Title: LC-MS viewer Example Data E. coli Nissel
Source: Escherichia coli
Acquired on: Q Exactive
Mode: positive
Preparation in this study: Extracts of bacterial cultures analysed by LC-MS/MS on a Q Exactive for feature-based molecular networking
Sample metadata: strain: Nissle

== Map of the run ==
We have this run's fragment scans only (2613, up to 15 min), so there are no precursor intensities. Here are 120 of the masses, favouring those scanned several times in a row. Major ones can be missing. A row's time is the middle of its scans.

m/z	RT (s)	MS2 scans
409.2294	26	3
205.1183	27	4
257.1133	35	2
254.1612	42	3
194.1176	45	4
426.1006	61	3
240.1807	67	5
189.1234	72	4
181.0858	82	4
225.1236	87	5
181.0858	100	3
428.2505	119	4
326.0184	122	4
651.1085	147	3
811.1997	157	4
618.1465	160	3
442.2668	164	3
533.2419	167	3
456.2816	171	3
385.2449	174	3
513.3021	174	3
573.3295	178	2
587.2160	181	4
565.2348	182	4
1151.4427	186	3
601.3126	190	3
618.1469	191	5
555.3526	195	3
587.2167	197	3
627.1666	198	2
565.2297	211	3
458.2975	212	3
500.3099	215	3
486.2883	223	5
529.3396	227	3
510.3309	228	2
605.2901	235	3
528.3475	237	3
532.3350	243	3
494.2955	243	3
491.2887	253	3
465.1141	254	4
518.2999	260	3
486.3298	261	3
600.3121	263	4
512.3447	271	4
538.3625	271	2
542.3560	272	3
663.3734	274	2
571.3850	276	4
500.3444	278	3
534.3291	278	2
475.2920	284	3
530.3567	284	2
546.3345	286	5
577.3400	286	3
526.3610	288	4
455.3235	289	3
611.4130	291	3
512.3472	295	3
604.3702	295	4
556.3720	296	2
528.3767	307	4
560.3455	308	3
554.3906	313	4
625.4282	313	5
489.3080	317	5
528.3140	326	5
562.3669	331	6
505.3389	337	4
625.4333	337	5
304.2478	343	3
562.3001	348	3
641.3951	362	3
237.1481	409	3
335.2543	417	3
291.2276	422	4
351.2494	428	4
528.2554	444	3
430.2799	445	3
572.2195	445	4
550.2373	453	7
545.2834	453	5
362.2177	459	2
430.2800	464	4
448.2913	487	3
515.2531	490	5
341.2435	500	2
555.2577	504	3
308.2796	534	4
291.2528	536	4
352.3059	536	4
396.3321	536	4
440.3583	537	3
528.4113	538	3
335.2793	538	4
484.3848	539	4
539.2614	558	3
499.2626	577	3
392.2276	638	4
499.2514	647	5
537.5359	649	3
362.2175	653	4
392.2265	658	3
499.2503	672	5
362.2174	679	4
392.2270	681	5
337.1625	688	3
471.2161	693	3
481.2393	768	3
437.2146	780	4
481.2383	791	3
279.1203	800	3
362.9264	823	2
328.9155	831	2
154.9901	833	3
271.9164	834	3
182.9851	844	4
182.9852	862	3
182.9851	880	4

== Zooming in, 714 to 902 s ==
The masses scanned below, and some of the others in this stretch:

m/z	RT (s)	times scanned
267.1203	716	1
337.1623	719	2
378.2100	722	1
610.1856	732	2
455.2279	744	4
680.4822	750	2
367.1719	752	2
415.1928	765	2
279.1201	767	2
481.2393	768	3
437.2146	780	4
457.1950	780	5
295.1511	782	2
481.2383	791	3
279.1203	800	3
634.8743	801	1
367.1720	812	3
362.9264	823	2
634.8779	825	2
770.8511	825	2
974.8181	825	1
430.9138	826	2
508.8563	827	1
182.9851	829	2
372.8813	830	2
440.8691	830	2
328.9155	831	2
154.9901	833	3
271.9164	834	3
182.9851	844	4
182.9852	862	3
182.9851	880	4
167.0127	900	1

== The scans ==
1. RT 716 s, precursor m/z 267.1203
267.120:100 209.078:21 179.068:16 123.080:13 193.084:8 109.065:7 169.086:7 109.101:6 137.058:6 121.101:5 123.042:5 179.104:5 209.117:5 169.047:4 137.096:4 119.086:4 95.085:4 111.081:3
Likely formula C12H20O5 ([M+Na]+, ion C12H20NaO5+).
Annotated peaks: 267.120 = C12H20NaO5+ (precursor) | 209.117 = C12H17O3+ | 209.078 = C9H14NaO4+ (C3H6O lost) | 193.084 = C9H14NaO3+ (C3H6O2 lost) | 179.104 = C9H16NaO2+ (C3H4O3 lost) | 179.068 = C8H12NaO3+ (C4H8O2 lost) | 169.086 = C9H13O3+ (C3H7NaO2 lost) | 169.047 = C6H10NaO4+ (C6H10O lost) | 137.096 = C9H13O+ | 137.058 = C6H10NaO2+ | 123.080 = C8H11O+ | 123.042 = C5H8NaO2+ | 121.101 = C9H13+ | 119.086 = C9H11+ | 111.081 = C7H11O+ | 109.101 = C8H13+ | 109.065 = C7H9O+ | 95.085 = C7H11+

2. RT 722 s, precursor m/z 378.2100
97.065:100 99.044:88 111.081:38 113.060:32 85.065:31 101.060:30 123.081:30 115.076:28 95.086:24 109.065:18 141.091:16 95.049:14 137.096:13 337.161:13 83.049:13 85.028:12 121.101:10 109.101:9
Ranked ion formulas (unconfirmed): C21H32NO3S+ 0.89. Top candidate: [M+H]+ of C21H31NO3S. Assuming C21H32NO3S+: peaks explained: 141.091 C8H13O2+, 137.096 C9H13O+, 123.081 C8H11O+, 121.101 C9H13+, 115.076 C6H11O2+, 113.060 C6H9O2+, 111.081 C7H11O+, 109.101 C8H13+, 109.065 C7H9O+, 101.060 C5H9O2+, 99.044 C5H7O2+, 97.065 C6H9O+, 95.086 C7H11+, 95.049 C6H7O+, 85.065 C5H9O+, 85.028 C4H5O2+, 83.049 C5H7O+.

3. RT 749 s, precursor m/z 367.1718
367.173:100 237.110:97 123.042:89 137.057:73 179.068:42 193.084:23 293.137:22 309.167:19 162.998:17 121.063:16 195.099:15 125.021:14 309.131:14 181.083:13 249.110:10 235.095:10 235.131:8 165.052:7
Likely formula C17H28O7 ([M+Na]+, ion C17H28NaO7+).
Annotated peaks: 367.173 = C17H28NaO7+ (precursor) | 309.167 = C15H26NaO5+ (C2H2O2 lost) | 309.131 = C14H22NaO6+ (C3H6O lost) | 293.137 = C14H22NaO5+ (C3H6O2 lost) | 249.110 = C12H18NaO4+ | 237.110 = C11H18NaO4+ | 235.131 = C12H20NaO3+ | 235.095 = C11H16NaO4+ | 195.099 = C9H16NaO3+ | 193.084 = C9H14NaO3+ | 181.083 = C8H14NaO3+ | 179.068 = C8H12NaO3+ | 165.052 = C7H10NaO3+ | 137.057 = C6H10NaO2+ | 125.021 = C4H6NaO3+ | 123.042 = C5H8NaO2+ | 121.063 = C6H10NaO+

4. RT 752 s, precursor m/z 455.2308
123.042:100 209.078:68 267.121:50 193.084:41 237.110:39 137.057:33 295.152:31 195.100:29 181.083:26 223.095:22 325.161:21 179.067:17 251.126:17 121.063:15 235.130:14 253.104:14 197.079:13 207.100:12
Not annotated.

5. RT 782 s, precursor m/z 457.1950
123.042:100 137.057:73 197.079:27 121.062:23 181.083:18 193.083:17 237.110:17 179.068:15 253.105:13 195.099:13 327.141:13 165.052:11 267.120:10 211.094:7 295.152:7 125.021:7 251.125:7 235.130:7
Ranked ion formulas (unconfirmed): C22H30N2NaO7+ 0.18.

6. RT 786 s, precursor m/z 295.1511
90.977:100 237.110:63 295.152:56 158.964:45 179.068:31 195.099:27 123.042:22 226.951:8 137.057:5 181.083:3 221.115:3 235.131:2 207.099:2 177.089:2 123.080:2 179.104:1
Best ion formula, uncertain: C14H24NaO5+.

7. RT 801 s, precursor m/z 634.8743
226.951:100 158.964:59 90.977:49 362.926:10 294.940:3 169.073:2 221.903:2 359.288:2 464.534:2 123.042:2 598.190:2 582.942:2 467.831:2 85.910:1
Likely salt cluster ion.

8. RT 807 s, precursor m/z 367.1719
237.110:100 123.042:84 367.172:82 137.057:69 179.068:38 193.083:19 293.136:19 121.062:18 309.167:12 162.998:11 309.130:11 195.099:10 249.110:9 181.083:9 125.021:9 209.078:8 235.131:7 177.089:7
Likely formula C17H28O7 ([M+Na]+, ion C17H28NaO7+).
Annotated peaks: 367.172 = C17H28NaO7+ (precursor) | 309.167 = C15H26NaO5+ (C2H2O2 lost) | 309.130 = C14H22NaO6+ (C3H6O lost) | 293.136 = C14H22NaO5+ (C3H6O2 lost) | 249.110 = C12H18NaO4+ | 237.110 = C11H18NaO4+ | 235.131 = C12H20NaO3+ | 209.078 = C9H14NaO4+ | 195.099 = C9H16NaO3+ | 193.083 = C9H14NaO3+ | 181.083 = C8H14NaO3+ | 179.068 = C8H12NaO3+ | 177.089 = C9H14NaO2+ | 137.057 = C6H10NaO2+ | 125.021 = C4H6NaO3+ | 123.042 = C5H8NaO2+ | 121.062 = C6H10NaO+

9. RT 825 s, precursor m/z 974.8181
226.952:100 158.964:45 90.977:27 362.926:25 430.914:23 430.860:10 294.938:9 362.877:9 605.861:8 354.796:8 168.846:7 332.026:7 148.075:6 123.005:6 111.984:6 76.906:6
Likely salt cluster ion.

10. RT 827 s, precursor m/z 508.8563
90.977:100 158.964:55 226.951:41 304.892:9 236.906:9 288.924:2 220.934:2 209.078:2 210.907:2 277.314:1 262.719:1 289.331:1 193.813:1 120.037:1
Likely inorganic or metal-containing ion.

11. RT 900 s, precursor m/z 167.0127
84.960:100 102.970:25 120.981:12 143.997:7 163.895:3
Likely calcium adduct ion: CaC5H7N2O2+.

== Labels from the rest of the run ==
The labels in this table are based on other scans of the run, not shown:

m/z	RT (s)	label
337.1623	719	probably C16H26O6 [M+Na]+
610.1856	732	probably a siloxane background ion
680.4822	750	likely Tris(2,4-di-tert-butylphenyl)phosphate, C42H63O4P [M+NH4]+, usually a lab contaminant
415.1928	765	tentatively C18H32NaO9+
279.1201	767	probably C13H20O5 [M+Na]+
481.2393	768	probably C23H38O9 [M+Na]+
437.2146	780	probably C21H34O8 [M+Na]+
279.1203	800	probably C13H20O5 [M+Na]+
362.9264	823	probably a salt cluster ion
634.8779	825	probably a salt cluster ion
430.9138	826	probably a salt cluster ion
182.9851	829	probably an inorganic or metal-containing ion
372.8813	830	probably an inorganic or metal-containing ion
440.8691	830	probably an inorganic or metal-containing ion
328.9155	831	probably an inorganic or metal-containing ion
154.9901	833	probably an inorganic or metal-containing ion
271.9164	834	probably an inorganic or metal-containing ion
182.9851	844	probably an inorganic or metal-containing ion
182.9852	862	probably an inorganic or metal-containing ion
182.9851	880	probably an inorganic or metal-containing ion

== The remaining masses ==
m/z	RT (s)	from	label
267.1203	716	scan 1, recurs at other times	probably C12H20O5 [M+Na]+ (perhaps background, or a peak's tail)
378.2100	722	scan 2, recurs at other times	unknown (perhaps background, or a peak's tail)
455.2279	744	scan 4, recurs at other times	unknown (perhaps background, or a peak's tail)
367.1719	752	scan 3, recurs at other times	probably C17H28O7 [M+Na]+ (perhaps background, or a peak's tail)
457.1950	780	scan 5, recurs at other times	unknown (perhaps background, or a peak's tail)
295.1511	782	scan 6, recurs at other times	tentatively C14H24NaO5+ (perhaps background, or a peak's tail)
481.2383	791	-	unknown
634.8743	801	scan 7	probably a salt cluster ion
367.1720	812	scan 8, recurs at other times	probably C17H28O7 [M+Na]+ (perhaps background, or a peak's tail)
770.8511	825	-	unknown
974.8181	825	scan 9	probably a salt cluster ion
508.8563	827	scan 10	probably an inorganic or metal-containing ion
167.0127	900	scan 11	probably a calcium adduct ion